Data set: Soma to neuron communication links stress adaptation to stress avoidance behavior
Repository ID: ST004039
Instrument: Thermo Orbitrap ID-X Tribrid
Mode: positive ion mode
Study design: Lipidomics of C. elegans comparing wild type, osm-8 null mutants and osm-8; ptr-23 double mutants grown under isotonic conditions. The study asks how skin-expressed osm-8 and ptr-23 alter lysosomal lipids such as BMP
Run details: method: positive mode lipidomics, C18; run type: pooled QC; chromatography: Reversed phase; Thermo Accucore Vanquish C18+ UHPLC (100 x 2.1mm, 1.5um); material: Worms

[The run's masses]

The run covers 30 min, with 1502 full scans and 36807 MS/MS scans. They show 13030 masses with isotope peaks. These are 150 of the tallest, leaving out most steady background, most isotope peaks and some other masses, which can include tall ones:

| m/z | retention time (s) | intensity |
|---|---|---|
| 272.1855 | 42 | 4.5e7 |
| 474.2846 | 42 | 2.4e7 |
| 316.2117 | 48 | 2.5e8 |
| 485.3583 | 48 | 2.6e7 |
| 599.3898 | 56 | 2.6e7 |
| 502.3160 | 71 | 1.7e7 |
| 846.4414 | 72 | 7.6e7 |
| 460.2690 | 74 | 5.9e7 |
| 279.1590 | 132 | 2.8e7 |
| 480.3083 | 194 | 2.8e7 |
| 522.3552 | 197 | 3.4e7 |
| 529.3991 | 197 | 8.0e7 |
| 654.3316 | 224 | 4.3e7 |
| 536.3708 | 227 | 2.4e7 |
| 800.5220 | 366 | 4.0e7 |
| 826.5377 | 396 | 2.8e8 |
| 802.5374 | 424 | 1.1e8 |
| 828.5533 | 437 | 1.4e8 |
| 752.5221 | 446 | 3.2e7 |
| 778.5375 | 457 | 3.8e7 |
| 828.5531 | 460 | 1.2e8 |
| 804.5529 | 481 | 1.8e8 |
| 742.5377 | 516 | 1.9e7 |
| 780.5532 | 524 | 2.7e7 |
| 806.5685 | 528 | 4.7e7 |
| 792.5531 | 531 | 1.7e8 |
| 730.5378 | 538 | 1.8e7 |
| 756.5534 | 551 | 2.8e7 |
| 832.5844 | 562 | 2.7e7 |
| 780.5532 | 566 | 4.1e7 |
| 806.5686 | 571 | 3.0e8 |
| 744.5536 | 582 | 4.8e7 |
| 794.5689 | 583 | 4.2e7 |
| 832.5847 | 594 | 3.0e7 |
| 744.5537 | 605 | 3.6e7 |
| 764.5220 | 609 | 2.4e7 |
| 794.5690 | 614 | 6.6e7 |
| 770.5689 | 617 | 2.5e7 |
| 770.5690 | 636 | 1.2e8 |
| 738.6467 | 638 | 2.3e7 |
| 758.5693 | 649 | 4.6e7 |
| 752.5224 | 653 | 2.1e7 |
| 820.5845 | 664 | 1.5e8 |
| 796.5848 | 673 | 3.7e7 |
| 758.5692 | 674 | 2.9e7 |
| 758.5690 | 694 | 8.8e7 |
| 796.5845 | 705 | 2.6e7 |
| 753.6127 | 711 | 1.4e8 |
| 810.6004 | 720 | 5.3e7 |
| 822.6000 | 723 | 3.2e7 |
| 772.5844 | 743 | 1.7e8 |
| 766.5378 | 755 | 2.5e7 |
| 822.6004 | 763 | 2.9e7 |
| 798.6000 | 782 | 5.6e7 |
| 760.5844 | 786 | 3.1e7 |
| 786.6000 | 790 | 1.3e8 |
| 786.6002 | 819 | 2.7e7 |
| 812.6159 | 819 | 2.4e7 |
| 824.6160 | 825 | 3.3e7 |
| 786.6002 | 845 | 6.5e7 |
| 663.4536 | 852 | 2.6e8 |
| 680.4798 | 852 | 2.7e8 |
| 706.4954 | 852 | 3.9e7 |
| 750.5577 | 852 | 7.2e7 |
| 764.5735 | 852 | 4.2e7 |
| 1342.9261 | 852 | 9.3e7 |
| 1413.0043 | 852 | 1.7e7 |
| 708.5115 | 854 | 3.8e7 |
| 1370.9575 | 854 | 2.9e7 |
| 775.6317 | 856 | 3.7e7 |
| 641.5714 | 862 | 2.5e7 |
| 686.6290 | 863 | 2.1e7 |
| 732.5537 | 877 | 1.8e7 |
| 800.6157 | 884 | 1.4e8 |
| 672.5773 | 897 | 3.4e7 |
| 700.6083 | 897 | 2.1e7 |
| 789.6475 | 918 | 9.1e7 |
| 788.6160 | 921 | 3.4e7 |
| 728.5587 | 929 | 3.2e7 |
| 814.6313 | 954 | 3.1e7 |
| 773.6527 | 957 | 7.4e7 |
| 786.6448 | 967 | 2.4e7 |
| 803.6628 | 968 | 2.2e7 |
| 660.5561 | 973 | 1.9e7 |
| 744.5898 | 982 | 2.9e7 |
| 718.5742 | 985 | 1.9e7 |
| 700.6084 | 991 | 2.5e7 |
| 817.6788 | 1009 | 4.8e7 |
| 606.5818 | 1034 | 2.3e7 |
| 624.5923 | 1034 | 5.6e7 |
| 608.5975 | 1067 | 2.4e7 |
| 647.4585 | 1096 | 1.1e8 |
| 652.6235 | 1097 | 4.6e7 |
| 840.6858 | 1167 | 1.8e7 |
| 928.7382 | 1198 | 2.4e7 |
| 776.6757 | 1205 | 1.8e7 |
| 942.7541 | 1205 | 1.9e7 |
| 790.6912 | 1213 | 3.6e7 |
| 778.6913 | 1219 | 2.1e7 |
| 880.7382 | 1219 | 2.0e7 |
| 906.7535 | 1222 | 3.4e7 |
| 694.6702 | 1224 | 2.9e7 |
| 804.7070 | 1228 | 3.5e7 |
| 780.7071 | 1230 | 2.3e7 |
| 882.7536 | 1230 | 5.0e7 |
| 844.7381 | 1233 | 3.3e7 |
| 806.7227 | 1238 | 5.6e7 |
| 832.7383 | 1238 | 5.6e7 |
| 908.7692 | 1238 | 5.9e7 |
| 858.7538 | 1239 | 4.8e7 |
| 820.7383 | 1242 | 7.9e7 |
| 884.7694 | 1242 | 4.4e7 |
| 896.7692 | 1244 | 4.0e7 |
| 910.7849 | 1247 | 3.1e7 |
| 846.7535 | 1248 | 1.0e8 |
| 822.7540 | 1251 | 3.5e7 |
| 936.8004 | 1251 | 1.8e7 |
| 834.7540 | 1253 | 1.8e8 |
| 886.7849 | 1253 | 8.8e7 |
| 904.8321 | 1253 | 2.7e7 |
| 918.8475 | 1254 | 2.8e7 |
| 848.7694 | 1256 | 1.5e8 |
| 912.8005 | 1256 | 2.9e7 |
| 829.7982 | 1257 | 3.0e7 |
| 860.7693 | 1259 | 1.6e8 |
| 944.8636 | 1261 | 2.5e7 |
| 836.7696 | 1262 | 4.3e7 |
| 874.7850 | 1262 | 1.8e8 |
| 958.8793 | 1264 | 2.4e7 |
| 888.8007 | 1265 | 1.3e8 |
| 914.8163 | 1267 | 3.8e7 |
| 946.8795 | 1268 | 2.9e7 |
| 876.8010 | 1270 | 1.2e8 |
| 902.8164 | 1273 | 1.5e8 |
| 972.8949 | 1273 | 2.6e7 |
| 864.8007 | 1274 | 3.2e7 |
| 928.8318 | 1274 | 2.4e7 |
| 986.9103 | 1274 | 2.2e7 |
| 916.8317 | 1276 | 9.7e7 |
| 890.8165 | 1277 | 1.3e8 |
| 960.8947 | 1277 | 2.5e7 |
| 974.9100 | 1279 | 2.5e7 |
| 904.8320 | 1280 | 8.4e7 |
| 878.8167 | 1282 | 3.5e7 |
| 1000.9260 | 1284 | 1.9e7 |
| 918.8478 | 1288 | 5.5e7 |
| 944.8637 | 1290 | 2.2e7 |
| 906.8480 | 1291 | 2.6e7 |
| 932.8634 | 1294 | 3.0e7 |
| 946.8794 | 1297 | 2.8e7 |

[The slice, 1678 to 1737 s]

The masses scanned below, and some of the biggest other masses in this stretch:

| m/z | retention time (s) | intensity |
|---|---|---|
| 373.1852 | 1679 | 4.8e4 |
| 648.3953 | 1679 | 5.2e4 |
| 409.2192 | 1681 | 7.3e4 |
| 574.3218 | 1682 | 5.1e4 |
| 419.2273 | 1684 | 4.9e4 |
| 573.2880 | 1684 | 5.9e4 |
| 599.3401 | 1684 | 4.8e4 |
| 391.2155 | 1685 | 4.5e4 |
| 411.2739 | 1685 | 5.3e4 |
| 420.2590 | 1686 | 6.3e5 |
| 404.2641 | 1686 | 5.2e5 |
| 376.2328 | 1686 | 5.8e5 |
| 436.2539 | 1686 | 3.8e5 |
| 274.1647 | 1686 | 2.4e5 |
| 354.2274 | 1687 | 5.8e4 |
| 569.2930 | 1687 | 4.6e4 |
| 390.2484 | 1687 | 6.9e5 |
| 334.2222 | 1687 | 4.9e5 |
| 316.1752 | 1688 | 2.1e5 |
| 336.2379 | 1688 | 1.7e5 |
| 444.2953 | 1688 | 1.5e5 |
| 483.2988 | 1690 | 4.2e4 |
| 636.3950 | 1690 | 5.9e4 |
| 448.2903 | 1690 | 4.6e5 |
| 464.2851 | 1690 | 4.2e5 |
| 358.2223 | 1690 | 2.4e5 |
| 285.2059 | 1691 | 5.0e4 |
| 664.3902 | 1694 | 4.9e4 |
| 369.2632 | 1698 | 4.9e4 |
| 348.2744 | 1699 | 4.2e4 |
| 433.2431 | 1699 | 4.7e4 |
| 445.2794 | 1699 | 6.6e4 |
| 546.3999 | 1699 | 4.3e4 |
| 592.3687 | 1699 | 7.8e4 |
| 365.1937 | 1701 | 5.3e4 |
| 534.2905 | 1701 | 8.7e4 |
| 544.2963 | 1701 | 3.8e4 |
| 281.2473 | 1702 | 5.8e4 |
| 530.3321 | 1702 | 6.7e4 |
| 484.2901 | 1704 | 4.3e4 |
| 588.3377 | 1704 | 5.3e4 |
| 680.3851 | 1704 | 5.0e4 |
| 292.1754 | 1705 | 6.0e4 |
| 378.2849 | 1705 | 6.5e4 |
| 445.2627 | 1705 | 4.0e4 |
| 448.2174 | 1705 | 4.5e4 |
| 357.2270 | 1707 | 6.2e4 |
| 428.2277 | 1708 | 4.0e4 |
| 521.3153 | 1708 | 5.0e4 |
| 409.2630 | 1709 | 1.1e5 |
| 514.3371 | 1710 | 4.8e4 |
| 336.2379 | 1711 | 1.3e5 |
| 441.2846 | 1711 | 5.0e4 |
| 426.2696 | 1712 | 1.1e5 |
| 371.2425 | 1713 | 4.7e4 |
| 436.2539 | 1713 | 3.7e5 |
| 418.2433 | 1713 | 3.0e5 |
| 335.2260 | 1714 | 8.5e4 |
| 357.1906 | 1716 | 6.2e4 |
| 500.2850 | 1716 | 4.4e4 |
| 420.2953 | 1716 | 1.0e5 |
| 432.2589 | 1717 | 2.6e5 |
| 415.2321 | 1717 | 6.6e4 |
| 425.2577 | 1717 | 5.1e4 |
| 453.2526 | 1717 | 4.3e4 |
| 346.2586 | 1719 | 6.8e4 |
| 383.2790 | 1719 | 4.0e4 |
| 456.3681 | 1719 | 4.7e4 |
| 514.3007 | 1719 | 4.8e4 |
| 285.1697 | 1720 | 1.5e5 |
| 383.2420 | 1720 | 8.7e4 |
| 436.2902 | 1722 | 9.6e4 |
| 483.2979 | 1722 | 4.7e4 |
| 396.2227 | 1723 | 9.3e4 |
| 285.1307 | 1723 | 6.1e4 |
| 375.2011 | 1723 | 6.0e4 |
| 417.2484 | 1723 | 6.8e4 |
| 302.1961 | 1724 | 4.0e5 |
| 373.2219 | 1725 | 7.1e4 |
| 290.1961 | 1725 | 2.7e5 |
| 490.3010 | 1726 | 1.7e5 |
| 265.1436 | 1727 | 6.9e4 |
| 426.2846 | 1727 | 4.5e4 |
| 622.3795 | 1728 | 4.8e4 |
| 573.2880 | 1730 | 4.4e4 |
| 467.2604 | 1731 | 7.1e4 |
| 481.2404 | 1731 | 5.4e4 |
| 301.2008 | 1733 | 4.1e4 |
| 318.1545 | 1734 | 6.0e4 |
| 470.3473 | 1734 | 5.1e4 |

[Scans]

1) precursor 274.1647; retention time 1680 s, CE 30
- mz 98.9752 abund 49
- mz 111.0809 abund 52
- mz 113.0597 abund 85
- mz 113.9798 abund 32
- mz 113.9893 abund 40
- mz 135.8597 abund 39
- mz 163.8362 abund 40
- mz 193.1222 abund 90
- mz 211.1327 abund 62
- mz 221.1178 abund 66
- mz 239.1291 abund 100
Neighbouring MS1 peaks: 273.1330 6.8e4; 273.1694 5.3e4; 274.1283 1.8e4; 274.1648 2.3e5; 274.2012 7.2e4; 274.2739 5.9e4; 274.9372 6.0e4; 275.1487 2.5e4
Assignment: Ion C13H24NO5+, likely [M+NH4]+ of C13H20O5; structure open. (p = 0.94).
Peaks: 221.1178 = C13H17O3+ loss of 2 H2O + NH3 | 211.1327 = C12H19O3+ loss of CH5NO2 | 193.1222 = C12H17O2+ | 113.0597 = C6H9O2+ loss of C7H15NO3 | 111.0809 = C7H11O+ loss of C6H13NO4

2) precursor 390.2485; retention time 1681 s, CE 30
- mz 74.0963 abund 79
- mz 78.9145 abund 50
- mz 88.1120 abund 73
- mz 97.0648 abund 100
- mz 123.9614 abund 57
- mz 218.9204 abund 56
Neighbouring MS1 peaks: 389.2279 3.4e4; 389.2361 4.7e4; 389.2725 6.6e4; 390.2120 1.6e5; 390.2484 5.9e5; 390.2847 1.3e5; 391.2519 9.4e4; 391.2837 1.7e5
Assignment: Ion formula probably C19H36NO7+. This scan alone may not settle the call. (p = 0.83).
Peaks: 97.0648 = C6H9O+ | 88.1120 = C5H14N+ | 74.0963 = C4H12N+

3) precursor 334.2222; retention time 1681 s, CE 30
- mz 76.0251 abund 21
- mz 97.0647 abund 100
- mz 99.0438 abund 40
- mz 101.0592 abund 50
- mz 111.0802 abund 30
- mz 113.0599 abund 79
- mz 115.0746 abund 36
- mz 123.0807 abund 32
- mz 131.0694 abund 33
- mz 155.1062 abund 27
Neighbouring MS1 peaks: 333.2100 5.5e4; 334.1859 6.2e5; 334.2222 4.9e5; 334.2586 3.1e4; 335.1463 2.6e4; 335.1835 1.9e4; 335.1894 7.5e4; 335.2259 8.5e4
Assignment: Ion C16H32NO6+, likely [M+NH4]+ of C16H28O6; structure open. (p = 0.75) The spectrum may be mixed.
Peaks: 155.1062 = C9H15O2+ loss of C7H17NO4 | 131.0694 = C6H11O3+ | 123.0807 = C8H11O+ | 115.0746 = C6H11O2+ | 113.0599 = C6H9O2+ | 111.0802 = C7H11O+ | 101.0592 = C5H9O2+ | 99.0438 = C5H7O2+ | 97.0647 = C6H9O+

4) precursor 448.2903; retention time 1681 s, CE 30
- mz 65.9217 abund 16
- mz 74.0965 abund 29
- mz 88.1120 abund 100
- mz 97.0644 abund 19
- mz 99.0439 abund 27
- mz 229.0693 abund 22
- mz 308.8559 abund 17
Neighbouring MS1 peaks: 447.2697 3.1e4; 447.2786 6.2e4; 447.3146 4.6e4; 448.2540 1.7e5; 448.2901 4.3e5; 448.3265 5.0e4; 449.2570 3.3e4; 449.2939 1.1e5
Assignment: The ion is C22H42NO8+. This scan alone may not settle the call. (p = 0.91).
Peaks: 229.0693 = C10H13O6+ | 99.0439 = C5H7O2+ | 97.0644 = C6H9O+

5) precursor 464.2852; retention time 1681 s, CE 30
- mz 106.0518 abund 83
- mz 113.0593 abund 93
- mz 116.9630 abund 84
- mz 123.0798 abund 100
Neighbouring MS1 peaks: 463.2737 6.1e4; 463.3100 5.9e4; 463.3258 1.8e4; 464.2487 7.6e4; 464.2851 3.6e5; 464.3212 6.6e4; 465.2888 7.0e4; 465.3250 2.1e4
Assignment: Ion C22H42NO9+, likely [M+NH4]+ of C22H38O9; structure open. This scan alone may not settle the call. (p = 0.71).
Peaks: 123.0798 = C8H11O+ | 113.0593 = C6H9O2+

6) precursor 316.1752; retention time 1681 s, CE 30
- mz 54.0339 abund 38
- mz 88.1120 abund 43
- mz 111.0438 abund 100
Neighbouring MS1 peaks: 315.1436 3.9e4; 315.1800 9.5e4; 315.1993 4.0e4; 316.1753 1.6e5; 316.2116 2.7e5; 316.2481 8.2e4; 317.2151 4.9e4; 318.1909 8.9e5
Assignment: Ion formula probably C15H26NO6+. (p = 0.89) The spectrum may be mixed.
Peaks: 111.0438 = C6H7O2+ | 88.1120 = C5H14N+ | 54.0339 = C3H4N+

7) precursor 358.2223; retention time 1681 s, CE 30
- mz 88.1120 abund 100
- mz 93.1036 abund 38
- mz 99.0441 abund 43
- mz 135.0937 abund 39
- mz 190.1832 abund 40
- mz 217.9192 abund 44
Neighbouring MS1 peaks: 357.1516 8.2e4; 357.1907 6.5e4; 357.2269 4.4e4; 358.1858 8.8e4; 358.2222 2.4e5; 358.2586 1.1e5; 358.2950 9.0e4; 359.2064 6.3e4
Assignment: Ion formula probably C18H32NO6+. This scan alone may not settle the call. Much of the strong signal is not assigned to this ion. The spectrum may be mixed.

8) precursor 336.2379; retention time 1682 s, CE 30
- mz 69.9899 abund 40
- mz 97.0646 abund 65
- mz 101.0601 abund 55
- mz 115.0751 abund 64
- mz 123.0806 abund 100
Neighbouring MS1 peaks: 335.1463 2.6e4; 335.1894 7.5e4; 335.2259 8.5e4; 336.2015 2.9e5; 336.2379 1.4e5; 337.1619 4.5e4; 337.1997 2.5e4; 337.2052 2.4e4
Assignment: Ion formula probably C16H34NO6+. (p = 0.90) The spectrum may be mixed.
Peaks: 123.0806 = C8H11O+ | 115.0751 = C6H11O2+ | 101.0601 = C5H9O2+ | 97.0646 = C6H9O+

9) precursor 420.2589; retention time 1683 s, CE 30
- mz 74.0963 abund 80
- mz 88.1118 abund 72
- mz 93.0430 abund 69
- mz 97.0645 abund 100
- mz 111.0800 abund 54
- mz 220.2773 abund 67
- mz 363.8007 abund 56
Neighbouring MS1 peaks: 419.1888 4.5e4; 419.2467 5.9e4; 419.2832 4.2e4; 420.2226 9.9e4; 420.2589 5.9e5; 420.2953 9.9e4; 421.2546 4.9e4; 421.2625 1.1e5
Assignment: Ion formula probably C20H38NO8+. This scan alone may not settle the call. (p = 0.86).
Peaks: 111.0800 = C7H11O+ | 97.0645 = C6H9O+ | 88.1118 = C5H14N+ | 74.0963 = C4H12N+

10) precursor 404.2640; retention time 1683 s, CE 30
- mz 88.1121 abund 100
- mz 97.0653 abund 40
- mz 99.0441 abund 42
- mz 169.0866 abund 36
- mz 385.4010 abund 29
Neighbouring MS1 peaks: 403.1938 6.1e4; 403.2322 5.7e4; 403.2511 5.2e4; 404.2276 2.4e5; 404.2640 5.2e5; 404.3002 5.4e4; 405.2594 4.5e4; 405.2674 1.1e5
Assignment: Ion formula probably C20H38NO7+. (p = 0.53).
Peaks: 169.0866 = C9H13O3+ | 99.0441 = C5H7O2+ | 97.0653 = C6H9O+ | 88.1121 = C5H14N+

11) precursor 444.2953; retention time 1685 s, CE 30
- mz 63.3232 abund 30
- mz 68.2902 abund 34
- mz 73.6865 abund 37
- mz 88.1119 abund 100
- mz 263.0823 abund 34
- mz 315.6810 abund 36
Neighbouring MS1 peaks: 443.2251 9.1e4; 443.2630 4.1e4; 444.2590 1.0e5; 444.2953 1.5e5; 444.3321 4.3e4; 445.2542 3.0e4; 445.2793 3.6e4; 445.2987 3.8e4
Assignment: Ion formula probably C23H42NO7+. This scan alone may not settle the call. Much of the strong signal is not assigned to this ion. The spectrum may be mixed.

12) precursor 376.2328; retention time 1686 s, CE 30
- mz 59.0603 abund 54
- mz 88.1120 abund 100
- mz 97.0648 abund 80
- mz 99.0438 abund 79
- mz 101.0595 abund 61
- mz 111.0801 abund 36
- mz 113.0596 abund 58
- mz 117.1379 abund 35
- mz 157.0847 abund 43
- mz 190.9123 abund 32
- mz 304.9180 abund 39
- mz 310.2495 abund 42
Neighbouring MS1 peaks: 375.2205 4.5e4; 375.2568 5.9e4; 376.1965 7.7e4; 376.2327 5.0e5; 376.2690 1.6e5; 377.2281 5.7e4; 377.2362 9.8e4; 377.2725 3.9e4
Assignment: Ion formula probably C18H34NO7+. This scan alone may not settle the call. (p = 0.70).
Peaks: 157.0847 = C8H13O3+ | 113.0596 = C6H9O2+ | 111.0801 = C7H11O+ | 101.0595 = C5H9O2+ | 99.0438 = C5H7O2+ | 97.0648 = C6H9O+ | 88.1120 = C5H14N+

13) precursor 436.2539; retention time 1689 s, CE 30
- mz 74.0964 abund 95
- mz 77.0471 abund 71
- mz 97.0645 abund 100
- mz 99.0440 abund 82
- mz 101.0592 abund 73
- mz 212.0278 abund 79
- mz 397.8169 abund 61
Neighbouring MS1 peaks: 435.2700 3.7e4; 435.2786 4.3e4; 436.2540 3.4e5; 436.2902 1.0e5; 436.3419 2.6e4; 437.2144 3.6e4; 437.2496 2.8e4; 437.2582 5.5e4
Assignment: Ion formula probably C20H38NO9+. This spectrum alone may not be enough to confirm it. (p = 0.63).
Peaks: 101.0592 = C5H9O2+ | 99.0440 = C5H7O2+ | 97.0645 = C6H9O+

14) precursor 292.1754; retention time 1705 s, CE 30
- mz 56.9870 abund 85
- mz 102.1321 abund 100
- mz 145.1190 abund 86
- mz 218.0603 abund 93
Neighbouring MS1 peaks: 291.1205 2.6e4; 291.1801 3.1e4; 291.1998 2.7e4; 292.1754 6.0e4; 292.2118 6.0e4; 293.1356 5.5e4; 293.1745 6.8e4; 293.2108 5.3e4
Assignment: Ion formula probably C13H26NO6+. Another ion of the same compound would help confirm this. Much of the strong signal is not assigned to this ion. The spectrum may be mixed.

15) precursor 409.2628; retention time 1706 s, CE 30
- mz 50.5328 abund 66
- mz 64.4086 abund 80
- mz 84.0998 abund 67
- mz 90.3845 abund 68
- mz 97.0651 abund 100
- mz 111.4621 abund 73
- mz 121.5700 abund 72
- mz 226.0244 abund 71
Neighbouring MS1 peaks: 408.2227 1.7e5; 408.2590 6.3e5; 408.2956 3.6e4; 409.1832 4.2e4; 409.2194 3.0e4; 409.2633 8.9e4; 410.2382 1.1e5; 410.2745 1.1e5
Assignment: The ion is C19H38NO8+. The selected precursor is its M+1 isotope peak. The spectrum may be mixed.

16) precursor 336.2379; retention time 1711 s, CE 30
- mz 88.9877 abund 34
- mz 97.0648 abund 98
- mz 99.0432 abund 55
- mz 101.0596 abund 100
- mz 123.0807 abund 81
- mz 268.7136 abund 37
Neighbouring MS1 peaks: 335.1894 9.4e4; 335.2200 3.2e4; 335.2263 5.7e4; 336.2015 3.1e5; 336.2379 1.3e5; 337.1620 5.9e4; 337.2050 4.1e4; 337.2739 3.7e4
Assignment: The ion is C16H34NO6+. This scan alone may not settle the call. (p = 0.95) The spectrum may be mixed.
Peaks: 123.0807 = C8H11O+ | 101.0596 = C5H9O2+ | 99.0432 = C5H7O2+ | 97.0648 = C6H9O+ | 88.9877 = C2HO4+

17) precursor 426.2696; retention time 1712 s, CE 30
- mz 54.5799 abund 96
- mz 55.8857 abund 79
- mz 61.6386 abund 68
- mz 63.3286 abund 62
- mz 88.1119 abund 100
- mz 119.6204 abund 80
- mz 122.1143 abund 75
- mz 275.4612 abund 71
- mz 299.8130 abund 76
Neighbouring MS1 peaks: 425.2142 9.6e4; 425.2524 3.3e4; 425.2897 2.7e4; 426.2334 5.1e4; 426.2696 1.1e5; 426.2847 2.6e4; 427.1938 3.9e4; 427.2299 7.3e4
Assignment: Ion formula probably C19H40NO9+. Another ion of the same compound would help confirm this. Much of the strong signal is not assigned to this ion. The spectrum may be mixed.

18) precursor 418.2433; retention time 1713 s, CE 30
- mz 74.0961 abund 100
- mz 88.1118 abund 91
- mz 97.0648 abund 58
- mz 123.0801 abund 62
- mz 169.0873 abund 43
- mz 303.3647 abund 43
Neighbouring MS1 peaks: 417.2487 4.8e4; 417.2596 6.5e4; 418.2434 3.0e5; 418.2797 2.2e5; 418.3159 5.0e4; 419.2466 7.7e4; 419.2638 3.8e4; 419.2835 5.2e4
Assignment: Ion formula probably C20H36NO8+. This scan alone may not settle the call. (p = 0.76) The spectrum may be mixed.
Peaks: 123.0801 = C8H11O+ | 97.0648 = C6H9O+ | 88.1118 = C5H14N+ | 74.0961 = C4H12N+

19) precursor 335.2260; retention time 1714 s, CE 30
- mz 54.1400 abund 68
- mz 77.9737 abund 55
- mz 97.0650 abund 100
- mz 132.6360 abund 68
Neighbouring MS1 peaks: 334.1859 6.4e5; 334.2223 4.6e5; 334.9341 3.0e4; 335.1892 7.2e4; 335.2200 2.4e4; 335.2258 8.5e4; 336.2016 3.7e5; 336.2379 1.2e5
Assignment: Ion formula probably C16H32NO6+. The selected precursor is its M+1 isotope peak. The spectrum may be mixed.

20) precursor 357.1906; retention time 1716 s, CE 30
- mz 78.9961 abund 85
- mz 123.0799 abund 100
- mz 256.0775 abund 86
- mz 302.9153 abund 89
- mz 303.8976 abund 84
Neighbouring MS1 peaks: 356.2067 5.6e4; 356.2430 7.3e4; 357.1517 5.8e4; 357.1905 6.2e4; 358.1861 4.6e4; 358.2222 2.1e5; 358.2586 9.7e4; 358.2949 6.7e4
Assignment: Ion formula probably C18H29O7+. Another ion of the same compound would help confirm this. Much of the strong signal is not assigned to this ion. The spectrum may be mixed.

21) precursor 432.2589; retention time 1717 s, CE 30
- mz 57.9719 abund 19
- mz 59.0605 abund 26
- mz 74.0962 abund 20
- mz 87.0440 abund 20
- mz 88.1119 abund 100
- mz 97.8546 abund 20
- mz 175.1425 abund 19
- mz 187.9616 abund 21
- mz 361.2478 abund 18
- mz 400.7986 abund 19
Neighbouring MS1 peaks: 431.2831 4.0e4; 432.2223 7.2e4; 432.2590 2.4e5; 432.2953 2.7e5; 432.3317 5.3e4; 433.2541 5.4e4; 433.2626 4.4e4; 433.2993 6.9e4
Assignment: Ion formula probably C21H38NO8+. This scan alone may not settle the call. The spectrum may be mixed.

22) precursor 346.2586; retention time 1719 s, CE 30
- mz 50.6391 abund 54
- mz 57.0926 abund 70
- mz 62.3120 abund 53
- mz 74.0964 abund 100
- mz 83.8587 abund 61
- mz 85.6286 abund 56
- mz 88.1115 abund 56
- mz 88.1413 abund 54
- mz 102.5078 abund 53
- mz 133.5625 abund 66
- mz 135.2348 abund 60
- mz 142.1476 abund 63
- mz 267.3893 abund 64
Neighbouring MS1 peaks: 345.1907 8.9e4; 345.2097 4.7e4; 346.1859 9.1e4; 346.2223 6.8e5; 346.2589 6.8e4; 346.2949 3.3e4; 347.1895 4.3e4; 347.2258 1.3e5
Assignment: Ion formula probably C18H36NO5+. Much of the strong signal is not assigned to this ion. The spectrum may be mixed.

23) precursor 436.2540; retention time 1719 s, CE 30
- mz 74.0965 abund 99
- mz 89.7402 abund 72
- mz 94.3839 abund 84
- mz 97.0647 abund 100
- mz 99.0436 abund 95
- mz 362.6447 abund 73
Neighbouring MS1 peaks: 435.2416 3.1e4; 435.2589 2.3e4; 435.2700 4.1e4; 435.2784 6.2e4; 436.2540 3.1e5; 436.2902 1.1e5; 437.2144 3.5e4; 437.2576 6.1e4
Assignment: Ion formula probably C20H38NO9+. Another ion of the same compound would help confirm this. (p = 0.75).
Peaks: 99.0436 = C5H7O2+ | 97.0647 = C6H9O+ | 74.0965 = C4H12N+

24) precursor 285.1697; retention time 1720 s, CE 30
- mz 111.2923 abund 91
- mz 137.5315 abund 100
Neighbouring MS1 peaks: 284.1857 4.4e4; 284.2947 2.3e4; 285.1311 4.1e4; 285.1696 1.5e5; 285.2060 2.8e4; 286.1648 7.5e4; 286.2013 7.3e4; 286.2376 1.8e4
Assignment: Ion formula probably C15H25O5+. This scan alone may not settle the call. Much of the strong signal is not assigned to this ion.

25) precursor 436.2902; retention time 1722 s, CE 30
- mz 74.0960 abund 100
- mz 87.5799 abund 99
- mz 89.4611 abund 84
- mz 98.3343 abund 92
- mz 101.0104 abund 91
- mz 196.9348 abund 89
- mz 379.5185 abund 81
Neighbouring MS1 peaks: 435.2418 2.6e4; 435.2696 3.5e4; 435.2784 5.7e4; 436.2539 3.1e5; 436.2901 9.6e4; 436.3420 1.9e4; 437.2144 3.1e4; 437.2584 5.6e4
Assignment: Ion formula probably C21H42NO8+. Another ion of the same compound would help confirm this. Much of the strong signal is not assigned to this ion. The spectrum may be mixed.

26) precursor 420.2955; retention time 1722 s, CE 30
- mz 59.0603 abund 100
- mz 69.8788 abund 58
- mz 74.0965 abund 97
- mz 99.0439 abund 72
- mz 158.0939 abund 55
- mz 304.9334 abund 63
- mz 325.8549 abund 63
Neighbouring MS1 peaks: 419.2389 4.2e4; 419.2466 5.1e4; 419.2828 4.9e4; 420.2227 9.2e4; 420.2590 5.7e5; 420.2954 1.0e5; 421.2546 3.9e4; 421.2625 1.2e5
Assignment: Ion formula probably C21H42NO7+. Another ion of the same compound would help confirm this. Much of the strong signal is not assigned to this ion. The spectrum may be mixed.

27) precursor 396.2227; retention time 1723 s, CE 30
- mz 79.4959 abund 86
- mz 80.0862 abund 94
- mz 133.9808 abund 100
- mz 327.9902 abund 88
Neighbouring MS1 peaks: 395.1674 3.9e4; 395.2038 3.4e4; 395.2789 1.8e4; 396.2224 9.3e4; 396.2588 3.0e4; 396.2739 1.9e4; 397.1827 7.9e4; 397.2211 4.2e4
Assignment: Ion formula probably C17H34NO9+. Another ion of the same compound would help confirm this. Much of the strong signal is not assigned to this ion.

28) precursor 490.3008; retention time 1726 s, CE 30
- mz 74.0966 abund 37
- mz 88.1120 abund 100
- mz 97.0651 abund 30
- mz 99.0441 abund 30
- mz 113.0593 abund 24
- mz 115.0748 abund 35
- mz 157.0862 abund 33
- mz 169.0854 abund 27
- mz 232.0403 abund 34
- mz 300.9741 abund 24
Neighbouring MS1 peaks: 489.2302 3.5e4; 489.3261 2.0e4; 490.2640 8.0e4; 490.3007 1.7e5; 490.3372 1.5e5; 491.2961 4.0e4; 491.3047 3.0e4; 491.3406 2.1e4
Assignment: Tentative formulas, best first: C24H44NO9+ 0.75. Under C24H44NO9+: fragments: 169.0854 C9H13O3+, 157.0862 C8H13O3+, 115.0748 C6H11O2+, 113.0593 C6H9O2+, 99.0441 C5H7O2+, 97.0651 C6H9O+. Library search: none. The spectrum may be mixed.

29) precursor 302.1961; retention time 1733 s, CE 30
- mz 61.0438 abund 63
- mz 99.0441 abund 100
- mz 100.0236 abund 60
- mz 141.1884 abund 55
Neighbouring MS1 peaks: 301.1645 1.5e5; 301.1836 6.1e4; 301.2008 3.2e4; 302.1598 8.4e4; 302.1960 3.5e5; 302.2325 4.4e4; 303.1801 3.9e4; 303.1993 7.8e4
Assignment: Ion formula probably C15H28NO5+. Much of the strong signal is not assigned to this ion.

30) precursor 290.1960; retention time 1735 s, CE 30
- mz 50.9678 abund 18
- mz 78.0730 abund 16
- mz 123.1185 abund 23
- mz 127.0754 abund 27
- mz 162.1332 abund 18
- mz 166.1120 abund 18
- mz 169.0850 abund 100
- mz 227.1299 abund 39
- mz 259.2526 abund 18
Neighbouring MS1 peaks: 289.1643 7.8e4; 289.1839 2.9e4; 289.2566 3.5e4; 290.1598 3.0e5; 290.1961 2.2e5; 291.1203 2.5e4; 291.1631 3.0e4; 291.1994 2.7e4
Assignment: Ion formula probably C14H28NO5+. This scan alone may not settle the call. Much of the strong signal is not assigned to this ion. The spectrum may be mixed.

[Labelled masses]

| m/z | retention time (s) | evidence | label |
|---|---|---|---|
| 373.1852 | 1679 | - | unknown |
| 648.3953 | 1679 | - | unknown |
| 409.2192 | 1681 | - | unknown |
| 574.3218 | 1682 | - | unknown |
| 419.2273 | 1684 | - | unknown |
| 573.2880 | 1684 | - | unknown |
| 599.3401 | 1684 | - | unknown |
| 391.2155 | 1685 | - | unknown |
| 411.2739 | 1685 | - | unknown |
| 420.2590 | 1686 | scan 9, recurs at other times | tentatively C20H38NO8+ (perhaps background, or a peak's tail) |
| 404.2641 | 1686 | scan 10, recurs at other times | tentatively C20H38NO7+ (perhaps background, or a peak's tail) |
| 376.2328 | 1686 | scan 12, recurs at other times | tentatively C18H34NO7+ (perhaps background, or a peak's tail) |
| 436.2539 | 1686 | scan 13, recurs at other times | tentatively C20H38NO9+ (perhaps background, or a peak's tail) |
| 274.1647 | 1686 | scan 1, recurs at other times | probably C13H20O5 [M+NH4]+ (perhaps background, or a peak's tail) |
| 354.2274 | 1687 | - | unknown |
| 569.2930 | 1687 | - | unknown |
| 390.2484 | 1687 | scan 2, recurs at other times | tentatively C19H36NO7+ (perhaps background, or a peak's tail) |
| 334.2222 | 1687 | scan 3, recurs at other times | probably C16H28O6 [M+NH4]+ (the spectrum may be mixed) (perhaps background, or a peak's tail) |
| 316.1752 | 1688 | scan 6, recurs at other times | tentatively C15H26NO6+ (the spectrum may be mixed) (perhaps background, or a peak's tail) |
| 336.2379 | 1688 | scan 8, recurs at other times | tentatively C16H34NO6+ (the spectrum may be mixed) (perhaps background, or a peak's tail) |
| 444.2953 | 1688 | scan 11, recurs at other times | tentatively C23H42NO7+ (the spectrum may be mixed) (perhaps background, or a peak's tail) |
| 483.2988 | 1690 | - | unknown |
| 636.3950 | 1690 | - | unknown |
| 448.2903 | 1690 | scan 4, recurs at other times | probably C22H42NO8+ (perhaps background, or a peak's tail) |
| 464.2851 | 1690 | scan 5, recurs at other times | probably C22H38O9 [M+NH4]+ (perhaps background, or a peak's tail) |
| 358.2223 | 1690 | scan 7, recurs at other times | tentatively C18H32NO6+ (the spectrum may be mixed) (perhaps background, or a peak's tail) |
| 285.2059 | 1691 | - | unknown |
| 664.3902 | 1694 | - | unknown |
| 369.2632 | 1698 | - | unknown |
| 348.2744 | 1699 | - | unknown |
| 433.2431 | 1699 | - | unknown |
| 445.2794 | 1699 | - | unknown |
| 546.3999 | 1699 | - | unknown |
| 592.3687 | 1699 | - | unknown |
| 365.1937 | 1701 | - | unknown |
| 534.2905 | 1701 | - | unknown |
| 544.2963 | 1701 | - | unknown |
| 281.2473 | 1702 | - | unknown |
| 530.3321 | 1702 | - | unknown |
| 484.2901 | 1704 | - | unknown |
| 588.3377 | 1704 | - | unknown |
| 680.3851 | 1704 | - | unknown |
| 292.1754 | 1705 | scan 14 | tentatively C13H26NO6+ (the spectrum may be mixed) |
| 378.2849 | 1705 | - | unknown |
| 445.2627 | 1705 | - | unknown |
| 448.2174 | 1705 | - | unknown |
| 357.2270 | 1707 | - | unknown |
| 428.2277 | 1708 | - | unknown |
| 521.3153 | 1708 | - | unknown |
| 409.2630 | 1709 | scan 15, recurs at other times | perhaps an isotope peak of C19H38NO8+ (perhaps background, or a peak's tail) |
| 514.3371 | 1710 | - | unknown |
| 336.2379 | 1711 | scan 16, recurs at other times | probably C16H34NO6+ (the spectrum may be mixed) (perhaps background, or a peak's tail) |
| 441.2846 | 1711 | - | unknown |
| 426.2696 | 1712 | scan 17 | tentatively C19H40NO9+ (the spectrum may be mixed) |
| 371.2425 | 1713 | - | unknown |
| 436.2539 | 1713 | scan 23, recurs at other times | tentatively C20H38NO9+ (perhaps background, or a peak's tail) |
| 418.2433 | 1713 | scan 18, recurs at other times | tentatively C20H36NO8+ (the spectrum may be mixed) (perhaps background, or a peak's tail) |
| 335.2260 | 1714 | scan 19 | perhaps an isotope peak of C16H32NO6+ |
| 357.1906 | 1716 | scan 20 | tentatively C18H29O7+ (the spectrum may be mixed) |
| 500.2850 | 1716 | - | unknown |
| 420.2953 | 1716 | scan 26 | tentatively C21H42NO7+ (the spectrum may be mixed) |
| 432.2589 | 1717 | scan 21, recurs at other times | tentatively C21H38NO8+ (the spectrum may be mixed) (perhaps background, or a peak's tail) |
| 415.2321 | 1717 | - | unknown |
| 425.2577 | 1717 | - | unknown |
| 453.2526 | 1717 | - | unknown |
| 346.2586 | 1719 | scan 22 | tentatively C18H36NO5+ (the spectrum may be mixed) |
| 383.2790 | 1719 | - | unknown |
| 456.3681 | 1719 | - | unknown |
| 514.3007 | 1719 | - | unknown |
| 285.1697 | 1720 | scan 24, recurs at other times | tentatively C15H25O5+ (the spectrum may be mixed) (perhaps background, or a peak's tail) |
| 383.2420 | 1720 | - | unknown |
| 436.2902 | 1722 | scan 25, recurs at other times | tentatively C21H42NO8+ (the spectrum may be mixed) (perhaps background, or a peak's tail) |
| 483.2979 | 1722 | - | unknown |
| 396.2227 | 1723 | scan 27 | tentatively C17H34NO9+ (the spectrum may be mixed) |
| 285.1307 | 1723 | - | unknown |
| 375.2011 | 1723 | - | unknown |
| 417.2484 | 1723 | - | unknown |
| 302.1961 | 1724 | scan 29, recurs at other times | tentatively C15H28NO5+ (the spectrum may be mixed) (perhaps background, or a peak's tail) |
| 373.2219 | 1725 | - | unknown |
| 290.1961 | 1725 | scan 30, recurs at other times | tentatively C14H28NO5+ (the spectrum may be mixed) (perhaps background, or a peak's tail) |
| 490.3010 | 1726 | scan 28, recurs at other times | unknown (perhaps background, or a peak's tail) |
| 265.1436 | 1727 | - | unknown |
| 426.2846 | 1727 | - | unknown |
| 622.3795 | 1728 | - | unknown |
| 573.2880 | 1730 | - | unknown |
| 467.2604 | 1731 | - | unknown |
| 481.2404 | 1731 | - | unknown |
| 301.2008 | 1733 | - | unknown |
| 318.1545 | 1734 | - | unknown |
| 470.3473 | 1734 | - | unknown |